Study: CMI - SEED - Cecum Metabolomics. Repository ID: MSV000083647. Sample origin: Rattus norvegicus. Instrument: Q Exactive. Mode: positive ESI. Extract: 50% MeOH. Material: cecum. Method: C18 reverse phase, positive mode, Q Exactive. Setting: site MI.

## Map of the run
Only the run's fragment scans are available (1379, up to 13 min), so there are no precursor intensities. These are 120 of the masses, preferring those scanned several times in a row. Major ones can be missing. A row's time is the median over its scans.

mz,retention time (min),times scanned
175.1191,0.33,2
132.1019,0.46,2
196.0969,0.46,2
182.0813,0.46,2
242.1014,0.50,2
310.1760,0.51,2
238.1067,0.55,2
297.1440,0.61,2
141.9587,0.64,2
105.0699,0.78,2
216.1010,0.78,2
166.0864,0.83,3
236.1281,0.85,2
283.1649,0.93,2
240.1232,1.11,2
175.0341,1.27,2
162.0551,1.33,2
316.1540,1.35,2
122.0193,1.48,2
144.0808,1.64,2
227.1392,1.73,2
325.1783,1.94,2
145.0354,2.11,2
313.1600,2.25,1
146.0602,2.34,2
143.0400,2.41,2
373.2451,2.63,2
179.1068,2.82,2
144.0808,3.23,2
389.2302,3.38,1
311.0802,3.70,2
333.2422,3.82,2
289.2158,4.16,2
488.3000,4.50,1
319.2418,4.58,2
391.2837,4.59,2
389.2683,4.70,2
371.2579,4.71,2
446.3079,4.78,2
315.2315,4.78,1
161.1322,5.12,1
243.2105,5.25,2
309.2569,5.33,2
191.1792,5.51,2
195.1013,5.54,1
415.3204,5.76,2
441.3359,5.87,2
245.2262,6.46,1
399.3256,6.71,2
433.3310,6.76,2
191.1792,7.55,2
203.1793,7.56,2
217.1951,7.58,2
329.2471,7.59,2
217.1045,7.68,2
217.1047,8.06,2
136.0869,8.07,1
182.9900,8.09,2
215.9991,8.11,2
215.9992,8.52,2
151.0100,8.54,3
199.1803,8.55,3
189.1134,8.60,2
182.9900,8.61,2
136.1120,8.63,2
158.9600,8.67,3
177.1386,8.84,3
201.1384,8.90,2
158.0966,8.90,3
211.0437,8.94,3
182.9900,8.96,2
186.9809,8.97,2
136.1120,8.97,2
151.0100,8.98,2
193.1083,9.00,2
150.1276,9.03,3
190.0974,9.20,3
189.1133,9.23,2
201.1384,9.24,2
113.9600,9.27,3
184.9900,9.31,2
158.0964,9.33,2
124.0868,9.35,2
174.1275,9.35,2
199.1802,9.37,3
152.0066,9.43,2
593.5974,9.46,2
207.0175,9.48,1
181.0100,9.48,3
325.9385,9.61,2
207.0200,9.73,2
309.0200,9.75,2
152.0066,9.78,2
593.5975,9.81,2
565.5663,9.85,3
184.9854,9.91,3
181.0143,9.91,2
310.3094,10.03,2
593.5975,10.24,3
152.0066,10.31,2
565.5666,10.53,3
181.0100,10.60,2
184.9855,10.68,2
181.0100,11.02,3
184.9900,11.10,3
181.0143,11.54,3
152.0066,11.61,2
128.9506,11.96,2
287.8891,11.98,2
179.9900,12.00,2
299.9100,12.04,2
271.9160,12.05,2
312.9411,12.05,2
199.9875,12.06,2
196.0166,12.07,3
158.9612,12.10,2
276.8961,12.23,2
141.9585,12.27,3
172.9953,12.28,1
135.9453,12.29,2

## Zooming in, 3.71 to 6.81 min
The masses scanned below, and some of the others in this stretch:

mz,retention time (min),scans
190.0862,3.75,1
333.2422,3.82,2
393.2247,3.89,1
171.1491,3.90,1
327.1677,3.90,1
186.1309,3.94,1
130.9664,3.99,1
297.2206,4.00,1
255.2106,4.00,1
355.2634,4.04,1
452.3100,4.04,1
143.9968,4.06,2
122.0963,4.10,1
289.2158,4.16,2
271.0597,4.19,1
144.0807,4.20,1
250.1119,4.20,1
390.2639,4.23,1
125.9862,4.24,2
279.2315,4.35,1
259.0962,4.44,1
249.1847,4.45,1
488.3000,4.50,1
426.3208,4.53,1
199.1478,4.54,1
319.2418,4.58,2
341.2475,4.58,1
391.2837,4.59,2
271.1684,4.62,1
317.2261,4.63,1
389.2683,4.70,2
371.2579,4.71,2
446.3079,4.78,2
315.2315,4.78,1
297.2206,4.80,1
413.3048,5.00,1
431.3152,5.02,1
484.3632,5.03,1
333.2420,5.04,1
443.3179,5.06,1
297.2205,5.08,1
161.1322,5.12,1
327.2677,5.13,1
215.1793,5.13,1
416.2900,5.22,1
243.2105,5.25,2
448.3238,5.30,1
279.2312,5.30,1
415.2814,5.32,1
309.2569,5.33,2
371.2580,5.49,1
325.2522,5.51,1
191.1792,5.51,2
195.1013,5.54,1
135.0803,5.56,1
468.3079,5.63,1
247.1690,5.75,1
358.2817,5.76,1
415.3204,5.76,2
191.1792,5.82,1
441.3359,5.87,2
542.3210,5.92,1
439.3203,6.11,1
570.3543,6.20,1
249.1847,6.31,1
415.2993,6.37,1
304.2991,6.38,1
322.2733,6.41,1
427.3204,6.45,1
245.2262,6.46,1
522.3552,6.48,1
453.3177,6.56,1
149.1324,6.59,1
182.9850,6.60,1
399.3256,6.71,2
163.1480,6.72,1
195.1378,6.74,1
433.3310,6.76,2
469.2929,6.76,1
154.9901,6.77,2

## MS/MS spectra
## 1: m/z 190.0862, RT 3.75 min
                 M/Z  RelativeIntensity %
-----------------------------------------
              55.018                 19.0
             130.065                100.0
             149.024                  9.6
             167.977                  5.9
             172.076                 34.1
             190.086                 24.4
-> Ion C11H12NO2+, likely [M+H]+ of C11H11NO2; structure open. (p = 0.98). Class: Indoles and derivatives.
Fragment ions: m/z 190.086 precursor | m/z 172.076 C11H10NO+ (loss of H2O) | m/z 130.065 C9H8N+ (loss of C2H4O2) | m/z 55.018 C3H3O+
Ranked candidates for C11H11NO2 [M+H]+: Indole-3-propionic acid, O=C(O)CCc1c[nH]c2ccccc12 0.44 | something else 0.56

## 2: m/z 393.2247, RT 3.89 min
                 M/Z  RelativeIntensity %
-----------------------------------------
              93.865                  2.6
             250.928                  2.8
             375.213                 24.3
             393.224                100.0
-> Ion C20H34NaO6+, likely [M+Na]+ of C20H34O6; structure open. (p = 0.76).
Fragment ions: m/z 393.224 precursor | m/z 375.213 C20H32NaO5+ (loss of H2O)
Ranked candidates for C20H34O6 [M+Na]+: Kalmanol, CC1(O)CC2(O)CC(O)C3(O)C(CC(O)C3(C)C)C(C)(O)C3CCC1C32 0.14 | 6-keto-PGF1a, CCCCCC(O)C=CC1C(O)CC(O)C1CC(=O)CCCCC(=O)O 0.11 | grayanotoxin III, CC1(O)CC23CC(O)C4(O)C(CC(O)C4(C)C)C(C)(O)C2CCC1C3O 0.08 | something else 0.67

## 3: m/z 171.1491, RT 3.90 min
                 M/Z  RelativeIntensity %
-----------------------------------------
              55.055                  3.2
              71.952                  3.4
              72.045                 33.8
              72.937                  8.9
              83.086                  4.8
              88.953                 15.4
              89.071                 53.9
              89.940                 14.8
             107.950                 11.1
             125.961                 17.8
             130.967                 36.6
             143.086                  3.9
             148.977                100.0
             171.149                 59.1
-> Best ion formula, uncertain: C9H19N2O+. Much of the strong signal is not assigned to this ion.

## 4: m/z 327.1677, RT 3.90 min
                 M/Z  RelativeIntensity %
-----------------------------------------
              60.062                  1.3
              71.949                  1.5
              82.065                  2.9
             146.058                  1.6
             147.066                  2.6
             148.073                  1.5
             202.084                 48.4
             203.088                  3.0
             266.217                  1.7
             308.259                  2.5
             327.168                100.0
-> Ion C17H24N2NaO3+, likely [M+Na]+ of C17H24N2O3; structure open. A better scan would help confirm this. (p = 0.79).
Fragment ions: m/z 327.168 precursor | m/z 202.084 C10H13NNaO2+ | m/z 82.065 C5H8N+

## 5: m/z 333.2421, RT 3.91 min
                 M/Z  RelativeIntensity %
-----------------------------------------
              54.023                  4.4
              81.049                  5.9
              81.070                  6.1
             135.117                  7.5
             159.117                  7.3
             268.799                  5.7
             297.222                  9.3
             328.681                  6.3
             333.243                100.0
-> Ion C21H33O3+, likely [M+H]+ of C21H32O3; structure open. (p = 0.78). Class: Steroids and steroid derivatives.
Fragment ions: m/z 333.243 precursor | m/z 297.222 C21H29O+ (loss of 2 H2O) | m/z 159.117 C12H15+ | m/z 135.117 C10H15+ | m/z 81.070 C6H9+
Ranked candidates for C21H32O3 [M+H]+: 17alpha-hydroxypregnenolone, CC(=O)C1(O)CCC2C3CC=C4CC(O)CCC4(C)C3CCC21C 0.41 | oxymetholone, CC12CC(=CO)C(=O)CC1CCC1C2CCC2(C)C1CCC2(C)O 0.11 | Alfaxalone, CC(=O)C1CCC2C3CCC4CC(O)CCC4(C)C3C(=O)CC12C 0.09 | CC(=O)C1CCC2C3CCC4C5OCC4(CCC5O)C3CCC12C 0.03 | something else 0.36

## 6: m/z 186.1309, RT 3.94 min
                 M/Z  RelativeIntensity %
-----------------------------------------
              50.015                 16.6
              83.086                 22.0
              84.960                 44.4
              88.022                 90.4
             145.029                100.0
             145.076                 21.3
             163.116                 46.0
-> Best ion formula, uncertain: C10H20NS+. A better scan would help confirm this.

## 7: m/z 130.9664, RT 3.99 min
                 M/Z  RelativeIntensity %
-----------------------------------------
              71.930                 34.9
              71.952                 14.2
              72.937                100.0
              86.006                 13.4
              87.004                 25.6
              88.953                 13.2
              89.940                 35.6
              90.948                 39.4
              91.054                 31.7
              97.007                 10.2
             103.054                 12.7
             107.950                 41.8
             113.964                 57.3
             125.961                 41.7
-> Reads as inorganic or metal-containing ion. (p = 0.80)

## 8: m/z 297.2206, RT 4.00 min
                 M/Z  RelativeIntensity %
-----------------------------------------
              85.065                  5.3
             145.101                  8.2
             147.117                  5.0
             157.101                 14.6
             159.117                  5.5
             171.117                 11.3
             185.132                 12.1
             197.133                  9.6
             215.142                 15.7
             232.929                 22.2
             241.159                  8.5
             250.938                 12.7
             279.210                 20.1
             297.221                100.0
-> Composition C21H29O+; not identified further. A better scan would help confirm this. (p = 0.97).
Fragment ions: m/z 297.221 precursor | m/z 279.210 C21H27+ (loss of H2O) | m/z 241.159 C17H21O+ (loss of C4H8) | m/z 215.142 C15H19O+ (loss of C6H10) | m/z 197.133 C15H17+ | m/z 185.132 C14H17+ | m/z 171.117 C13H15+ | m/z 159.117 C12H15+ | m/z 157.101 C12H13+ | m/z 147.117 C11H15+ | m/z 145.101 C11H13+ | m/z 85.065 C5H9O+

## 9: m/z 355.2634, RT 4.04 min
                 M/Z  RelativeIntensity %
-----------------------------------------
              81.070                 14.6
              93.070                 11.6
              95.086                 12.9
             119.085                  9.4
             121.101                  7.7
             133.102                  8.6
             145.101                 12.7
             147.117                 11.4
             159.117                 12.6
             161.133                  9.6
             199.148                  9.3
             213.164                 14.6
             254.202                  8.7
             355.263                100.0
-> Ion C24H35O2+, likely [M+H-2H2O]+ of C24H38O4; structure open. (p = 0.88). Class: Steroids and steroid derivatives.
Fragment ions: m/z 355.263 precursor | m/z 213.164 C16H21+ | m/z 199.148 C15H19+ | m/z 161.133 C12H17+ | m/z 159.117 C12H15+ | m/z 147.117 C11H15+ | m/z 145.101 C11H13+ | m/z 121.101 C9H13+ | m/z 119.085 C9H11+ | m/z 95.086 C7H11+ | m/z 93.070 C7H9+ | m/z 81.070 C6H9+
Ranked candidates for C24H38O4 [M+H-2H2O]+: Apocholic acid, CC(CCC(=O)O)C1CCC2=C3CCC4CC(O)CCC4(C)C3CC(O)C21C 0.23 | something else 0.77

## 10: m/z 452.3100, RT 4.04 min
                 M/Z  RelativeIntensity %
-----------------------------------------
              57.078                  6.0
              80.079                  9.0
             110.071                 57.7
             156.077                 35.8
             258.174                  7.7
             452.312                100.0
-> Ion C24H42N3O5+, likely [M+H]+ of C24H41N3O5; structure open. A better scan would help confirm this. (p = 0.73).
Fragment ions: m/z 452.312 precursor | m/z 156.077 C6H10N3O2+ | m/z 110.071 C5H8N3+

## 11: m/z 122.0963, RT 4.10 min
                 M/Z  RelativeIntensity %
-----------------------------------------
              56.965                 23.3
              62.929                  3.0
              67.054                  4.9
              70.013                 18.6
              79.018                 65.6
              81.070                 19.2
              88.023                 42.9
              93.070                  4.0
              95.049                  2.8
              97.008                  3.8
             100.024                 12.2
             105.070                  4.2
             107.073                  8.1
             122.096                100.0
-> Ion C8H12N+, likely [M+H]+ of C8H11N; structure open. Much of the strong signal is not assigned to this ion.

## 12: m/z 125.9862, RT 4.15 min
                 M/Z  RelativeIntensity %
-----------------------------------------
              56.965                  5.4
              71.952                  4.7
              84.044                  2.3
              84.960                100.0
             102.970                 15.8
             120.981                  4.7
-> Reads as calcium adduct ion (CaC3H4NO2+). (p = 0.65)

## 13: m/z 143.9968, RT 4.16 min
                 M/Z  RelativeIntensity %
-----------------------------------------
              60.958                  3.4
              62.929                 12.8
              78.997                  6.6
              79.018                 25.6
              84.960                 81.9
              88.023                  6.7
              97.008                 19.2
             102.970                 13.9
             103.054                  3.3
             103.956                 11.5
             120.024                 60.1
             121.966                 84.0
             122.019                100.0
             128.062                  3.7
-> Reads as inorganic or metal-containing ion. A better scan would help confirm this. (p = 0.78)

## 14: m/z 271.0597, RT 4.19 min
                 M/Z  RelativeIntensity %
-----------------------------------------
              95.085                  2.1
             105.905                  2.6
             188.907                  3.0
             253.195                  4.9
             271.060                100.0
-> Best ion formula, uncertain: C15H11O5+.

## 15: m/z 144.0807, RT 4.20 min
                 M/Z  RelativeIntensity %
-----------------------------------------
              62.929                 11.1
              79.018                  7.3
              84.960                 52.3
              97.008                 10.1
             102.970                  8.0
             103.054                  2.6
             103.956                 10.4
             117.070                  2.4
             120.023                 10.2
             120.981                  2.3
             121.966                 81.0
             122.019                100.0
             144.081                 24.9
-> Best ion formula, uncertain: C10H10N+. May be an in-source fragment. Much of the strong signal is not assigned to this ion.

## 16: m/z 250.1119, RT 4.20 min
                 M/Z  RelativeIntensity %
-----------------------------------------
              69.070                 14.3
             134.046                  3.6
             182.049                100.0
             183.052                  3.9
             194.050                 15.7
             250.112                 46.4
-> [M+H]+ of C11H15N5S; best candidate, uncertain: N-(3-methylbut-2-enyl)-2-methylsulfanyl-7H-purin-6-amine, CSc1nc(NCC=C(C)C)c2[nH]cnc2n1. (p = 0.62).
Fragment ions: m/z 250.112 precursor | m/z 194.050 C7H8N5S+ (loss of C4H8) | m/z 182.049 C6H8N5S+ (loss of C5H8) | m/z 69.070 C5H9+
Ranked candidates for C11H15N5S [M+H]+: N-(3-methylbut-2-enyl)-2-methylsulfanyl-7H-purin-6-amine, CSc1nc(NCC=C(C)C)c2[nH]cnc2n1 0.62 | something else 0.38

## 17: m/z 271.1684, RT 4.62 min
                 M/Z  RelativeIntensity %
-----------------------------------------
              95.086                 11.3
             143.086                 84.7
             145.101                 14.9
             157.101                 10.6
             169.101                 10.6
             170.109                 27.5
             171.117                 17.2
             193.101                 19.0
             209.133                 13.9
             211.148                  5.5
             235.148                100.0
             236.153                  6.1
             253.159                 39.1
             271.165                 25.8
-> Composition C18H23O2+; not identified further. (p = 0.99).
Fragment ions: m/z 253.159 C18H21O+ (loss of H2O) | m/z 235.148 C18H19+ (loss of 2 H2O) | m/z 211.148 C16H19+ (loss of C2H4O2) | m/z 209.133 C16H17+ (loss of C2H6O2) | m/z 193.101 C15H13+ | m/z 171.117 C13H15+ | m/z 170.109 C13H14+• | m/z 169.101 C13H13+ | m/z 157.101 C12H13+ | m/z 145.101 C11H13+ | m/z 143.086 C11H11+ | m/z 95.086 C7H11+

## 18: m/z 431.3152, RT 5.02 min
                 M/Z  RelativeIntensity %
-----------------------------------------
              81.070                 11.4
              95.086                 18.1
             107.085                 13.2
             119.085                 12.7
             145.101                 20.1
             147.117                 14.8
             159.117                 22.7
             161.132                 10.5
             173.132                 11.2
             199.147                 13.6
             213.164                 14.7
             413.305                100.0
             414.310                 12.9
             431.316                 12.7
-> Level 2: C27H46O6 | [M+H-2H2O]+ | OC1CCC2(C)C(C1)CC(O)C1C2CC(O)C2(C)C(C(C)CCCC(CO)C(=O)O)CCC12 Regioisomers cannot be ruled out by MS2.
Fragment ions: m/z 431.316 precursor | m/z 413.305 C27H41O3+ (loss of H2O) | m/z 213.164 C16H21+ | m/z 199.147 C15H19+ | m/z 173.132 C13H17+ | m/z 161.132 C12H17+ | m/z 159.117 C12H15+ | m/z 147.117 C11H15+ | m/z 145.101 C11H13+ | m/z 119.085 C9H11+ | m/z 107.085 C8H11+ | m/z 95.086 C7H11+

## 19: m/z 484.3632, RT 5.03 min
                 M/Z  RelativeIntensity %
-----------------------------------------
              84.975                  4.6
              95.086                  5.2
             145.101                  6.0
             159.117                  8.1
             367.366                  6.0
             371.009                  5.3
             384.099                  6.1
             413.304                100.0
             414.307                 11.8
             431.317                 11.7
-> Elutes with scan 18, and together they fit one molecule, C27H46O6, as [M+H-2H2O]+ there and [M+NH4]+ here. So this ion is probably C27H50NO6+.
Fragment ions: m/z 431.317 C27H43O4+ (loss of 2 H2O + NH3) | m/z 413.304 C27H41O3+ | m/z 159.117 C12H15+ | m/z 145.101 C11H13+ | m/z 95.086 C7H11+
Ranked candidates for C27H46O6 [M+NH4]+: CC(CCC(O)C(C)C(=O)O)C1CCC2C3C(O)CC4CC(O)CCC4(C)C3CC(O)C12C 0.24 | CC(CCCC(CO)C(=O)O)C1CCC2C3C(O)CC4CC(O)CCC4(C)C3CC(O)C12C 0.13 | CC(CC(O)CC(C)C1CCC2C3C(O)CC4CC(O)CCC4(C)C3CC(O)C12C)C(=O)O 0.04 | CC(CCCC(C)C1CCC2C3C(O)CC4CC(O)C(O)CC4(C)C3CC(O)C12C)C(=O)O 0.03 | something else 0.56

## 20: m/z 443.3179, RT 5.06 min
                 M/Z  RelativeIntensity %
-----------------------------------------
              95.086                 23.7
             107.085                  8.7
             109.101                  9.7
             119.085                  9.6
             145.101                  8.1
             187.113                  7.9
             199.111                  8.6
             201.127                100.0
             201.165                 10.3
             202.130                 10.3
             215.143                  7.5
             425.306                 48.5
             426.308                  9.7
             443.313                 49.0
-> Precursor loses H2O to 425.306. Small ions: 145.101 C11H13+, 119.085 C9H11+, 109.101 C8H13+, 107.085 C8H11+, 95.086 C7H11+.

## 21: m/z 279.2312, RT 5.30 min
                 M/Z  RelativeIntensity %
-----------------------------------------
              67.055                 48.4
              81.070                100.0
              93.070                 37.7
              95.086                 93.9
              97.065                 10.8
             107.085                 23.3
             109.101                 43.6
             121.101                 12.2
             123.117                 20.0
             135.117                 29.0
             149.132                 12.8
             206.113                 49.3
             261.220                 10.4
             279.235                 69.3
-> Precursor loses H2O to 261.220. Small ions: 149.132 C11H17+, 135.117 C10H15+, 123.117 C9H15+, 121.101 C9H13+, 109.101 C8H13+, 107.085 C8H11+, 97.065 C6H9O+, 95.086 C7H11+, 93.070 C7H9+, 81.070 C6H9+, 67.055 C5H7+.

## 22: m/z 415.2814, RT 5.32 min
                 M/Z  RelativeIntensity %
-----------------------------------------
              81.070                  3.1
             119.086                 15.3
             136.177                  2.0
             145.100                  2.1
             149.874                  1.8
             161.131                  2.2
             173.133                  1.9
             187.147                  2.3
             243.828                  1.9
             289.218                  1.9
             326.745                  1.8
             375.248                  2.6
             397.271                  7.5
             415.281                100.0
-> Composition C24H40NaO4+; not identified further. (p = 0.96).
Fragment ions: m/z 415.281 precursor | m/z 397.271 C24H38NaO3+ (loss of H2O) | m/z 187.147 C14H19+ | m/z 173.133 C13H17+ | m/z 161.131 C12H17+ | m/z 119.086 C9H11+ | m/z 81.070 C6H9+
Ranked candidates for C24H40O4 [M+Na]+: ChenoDeoxyCholic acid, CC(CCC(=O)O)C1CCC2C3C(O)CC4CC(O)CCC4(C)C3CCC12C 0.23 | Hyodeoxycholic acid, CC(CCC(=O)O)C1CCC2C3CC(O)C4CC(O)CCC4(C)C3CCC12C 0.07 | something else 0.70

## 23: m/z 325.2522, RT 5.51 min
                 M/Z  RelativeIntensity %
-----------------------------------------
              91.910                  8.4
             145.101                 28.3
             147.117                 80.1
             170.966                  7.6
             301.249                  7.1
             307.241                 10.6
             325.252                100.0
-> Best ion formula, uncertain: C23H33O+. (p = 0.90).
Fragment ions: m/z 325.252 precursor | m/z 307.241 C23H31+ (loss of H2O) | m/z 147.117 C11H15+ | m/z 145.101 C11H13+

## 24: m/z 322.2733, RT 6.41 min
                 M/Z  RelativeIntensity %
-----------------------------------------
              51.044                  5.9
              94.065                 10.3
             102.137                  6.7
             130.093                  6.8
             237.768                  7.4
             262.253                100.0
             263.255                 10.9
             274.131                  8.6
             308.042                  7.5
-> Precursor loses C2H4O2 to 262.253. Small ions: 94.065 C6H8N+. Candidate ion formulas, none certain: C20H36NO2+, score 0.27.

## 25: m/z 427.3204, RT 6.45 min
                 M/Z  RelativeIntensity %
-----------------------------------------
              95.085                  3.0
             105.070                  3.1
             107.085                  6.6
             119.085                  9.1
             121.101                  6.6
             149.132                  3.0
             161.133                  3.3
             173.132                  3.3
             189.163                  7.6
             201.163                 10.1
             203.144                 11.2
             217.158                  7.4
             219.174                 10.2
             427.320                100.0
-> Composition C28H43O3+; not identified further. (p = 0.99).
Fragment ions: m/z 427.320 precursor | m/z 219.174 C15H23O+ | m/z 217.158 C15H21O+ | m/z 203.144 C14H19O+ | m/z 201.163 C15H21+ | m/z 189.163 C14H21+ | m/z 173.132 C13H17+ | m/z 161.133 C12H17+ | m/z 149.132 C11H17+ | m/z 121.101 C9H13+ | m/z 119.085 C9H11+ | m/z 107.085 C8H11+ | m/z 105.070 C8H9+ | m/z 95.085 C7H11+

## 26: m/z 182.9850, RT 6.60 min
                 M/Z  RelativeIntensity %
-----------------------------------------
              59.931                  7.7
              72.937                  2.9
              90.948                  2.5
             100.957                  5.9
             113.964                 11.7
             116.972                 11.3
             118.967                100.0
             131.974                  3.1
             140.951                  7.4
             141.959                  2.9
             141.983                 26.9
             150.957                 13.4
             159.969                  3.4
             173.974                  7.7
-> Reads as inorganic or metal-containing ion. (p = 0.80)

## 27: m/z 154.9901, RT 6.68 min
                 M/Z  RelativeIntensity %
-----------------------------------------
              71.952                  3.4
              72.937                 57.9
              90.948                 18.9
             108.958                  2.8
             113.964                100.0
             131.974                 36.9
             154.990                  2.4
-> Reads as inorganic or metal-containing ion. (p = 0.80)

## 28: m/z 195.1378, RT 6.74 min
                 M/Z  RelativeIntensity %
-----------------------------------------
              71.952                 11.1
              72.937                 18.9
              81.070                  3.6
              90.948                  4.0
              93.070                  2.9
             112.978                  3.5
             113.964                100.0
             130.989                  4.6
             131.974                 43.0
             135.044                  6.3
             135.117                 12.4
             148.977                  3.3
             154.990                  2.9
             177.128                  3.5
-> Ion C12H19O2+, likely [M+H]+ of C12H18O2; structure open. Much of the strong signal is not assigned to this ion.

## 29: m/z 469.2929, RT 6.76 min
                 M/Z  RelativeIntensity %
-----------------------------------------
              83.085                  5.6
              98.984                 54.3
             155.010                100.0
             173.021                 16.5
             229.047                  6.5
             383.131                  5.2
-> A weak lead: LPG O-16:1, C22H45O8P, [M+H]+. (p = 0.69).
Fragment ions: m/z 229.047 C6H14O7P+ | m/z 173.021 C3H10O6P+ | m/z 155.010 C3H8O5P+ | m/z 98.984 H4O4P+ | m/z 83.085 C6H11+

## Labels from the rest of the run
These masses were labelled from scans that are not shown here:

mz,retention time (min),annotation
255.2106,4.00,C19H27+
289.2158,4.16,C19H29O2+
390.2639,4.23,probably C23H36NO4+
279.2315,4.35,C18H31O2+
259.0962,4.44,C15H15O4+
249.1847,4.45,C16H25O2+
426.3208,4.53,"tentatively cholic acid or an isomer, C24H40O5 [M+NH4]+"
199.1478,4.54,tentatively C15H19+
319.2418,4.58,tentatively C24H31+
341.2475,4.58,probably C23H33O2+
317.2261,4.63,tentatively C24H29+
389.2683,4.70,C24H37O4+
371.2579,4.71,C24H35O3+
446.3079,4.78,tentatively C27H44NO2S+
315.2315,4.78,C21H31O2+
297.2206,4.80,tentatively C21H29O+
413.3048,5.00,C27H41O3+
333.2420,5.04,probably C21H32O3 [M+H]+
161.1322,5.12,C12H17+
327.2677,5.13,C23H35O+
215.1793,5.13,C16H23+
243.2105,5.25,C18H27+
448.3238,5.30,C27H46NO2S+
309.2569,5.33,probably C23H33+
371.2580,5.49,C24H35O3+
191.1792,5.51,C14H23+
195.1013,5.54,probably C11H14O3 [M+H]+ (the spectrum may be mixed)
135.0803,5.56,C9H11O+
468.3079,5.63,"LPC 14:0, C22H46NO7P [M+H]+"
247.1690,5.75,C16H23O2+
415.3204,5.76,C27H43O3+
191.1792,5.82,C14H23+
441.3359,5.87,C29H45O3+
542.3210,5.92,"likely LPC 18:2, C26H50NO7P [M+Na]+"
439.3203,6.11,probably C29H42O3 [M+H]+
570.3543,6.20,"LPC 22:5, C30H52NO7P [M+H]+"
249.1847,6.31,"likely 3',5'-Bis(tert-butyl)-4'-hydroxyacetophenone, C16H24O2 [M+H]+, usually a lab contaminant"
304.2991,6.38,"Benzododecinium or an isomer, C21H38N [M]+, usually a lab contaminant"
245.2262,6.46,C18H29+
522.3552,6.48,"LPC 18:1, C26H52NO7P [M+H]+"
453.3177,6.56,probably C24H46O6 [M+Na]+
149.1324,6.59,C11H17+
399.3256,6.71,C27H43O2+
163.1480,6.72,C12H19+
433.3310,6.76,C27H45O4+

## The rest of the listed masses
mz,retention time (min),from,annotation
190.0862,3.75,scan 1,probably C11H11NO2 [M+H]+
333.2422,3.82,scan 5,probably C21H32O3 [M+H]+
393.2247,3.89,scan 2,probably C20H34O6 [M+Na]+
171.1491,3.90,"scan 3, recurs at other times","tentatively C9H19N2O+ (the spectrum may be mixed) (perhaps background, or a peak's tail)"
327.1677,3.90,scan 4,probably C17H24N2O3 [M+Na]+
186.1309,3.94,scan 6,tentatively C10H20NS+
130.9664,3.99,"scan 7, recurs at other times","probably an inorganic or metal-containing ion (perhaps background, or a peak's tail)"
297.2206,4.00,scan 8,probably C21H29O+
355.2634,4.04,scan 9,probably C24H38O4 [M+H-2H2O]+
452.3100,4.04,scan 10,probably C24H41N3O5 [M+H]+
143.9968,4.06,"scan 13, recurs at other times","probably an inorganic or metal-containing ion (perhaps background, or a peak's tail)"
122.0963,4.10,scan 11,probably C8H11N [M+H]+ (the spectrum may be mixed)
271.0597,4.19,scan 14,tentatively C15H11O5+
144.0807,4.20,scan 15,tentatively C10H10N+ (the spectrum may be mixed)
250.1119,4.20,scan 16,"tentatively N-(3-methylbut-2-enyl)-2-methylsulfanyl-7H-purin-6-amine, C11H15N5S [M+H]+"
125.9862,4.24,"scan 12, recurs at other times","probably a calcium adduct ion (perhaps background, or a peak's tail)"
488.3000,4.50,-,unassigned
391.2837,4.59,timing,probably [M+H-H2O]+ of the molecule that gives 426.3208 (tentatively cholic acid or an isomer)
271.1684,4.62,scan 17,C18H23O2+
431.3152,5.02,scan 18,"putatively CC(CCCC(CO)C(=O)O)C1CCC2C3C(O)CC4CC(O)CCC4(C)C3CC(O)C12C, C27H46O6 [M+H-2H2O]+"
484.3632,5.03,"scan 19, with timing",probably [M+NH4]+ of the molecule that gives 431.3152 (C27H46O6)
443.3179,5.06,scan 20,unassigned
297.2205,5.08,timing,probably [M+H-2H2O]+ of the molecule that gives 333.2420 (C21H32O3)
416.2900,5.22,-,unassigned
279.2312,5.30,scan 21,unassigned
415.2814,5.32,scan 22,C24H40NaO4+
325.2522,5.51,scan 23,tentatively C23H33O+
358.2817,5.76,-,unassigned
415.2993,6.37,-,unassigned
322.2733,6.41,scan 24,unassigned
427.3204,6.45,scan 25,C28H43O3+
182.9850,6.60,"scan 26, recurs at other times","probably an inorganic or metal-containing ion (perhaps background, or a peak's tail)"
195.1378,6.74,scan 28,probably C12H18O2 [M+H]+ (the spectrum may be mixed)
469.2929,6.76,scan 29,"tentatively LPG O-16:1, C22H45O8P [M+H]+"
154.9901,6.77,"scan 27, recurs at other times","probably an inorganic or metal-containing ion (perhaps background, or a peak's tail)"

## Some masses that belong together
- At 4.53 min, 2 masses probably come from one molecule, tentatively cholic acid or an isomer (C24H40O5): 426.3208 [M+NH4]+ and 391.2837 [M+H-H2O]+.
- At 5.02 min, 2 masses probably come from one molecule, putatively CC(CCCC(CO)C(=O)O)C1CCC2C3C(O)CC4CC(O)CCC4(C)C3CC(O)C12C (C27H46O6): 431.3152 [M+H-2H2O]+ and 484.3632 [M+NH4]+.
- At 5.04 min, 2 masses probably come from one molecule, C21H32O3: 333.2420 [M+H]+ and 297.2205 [M+H-2H2O]+.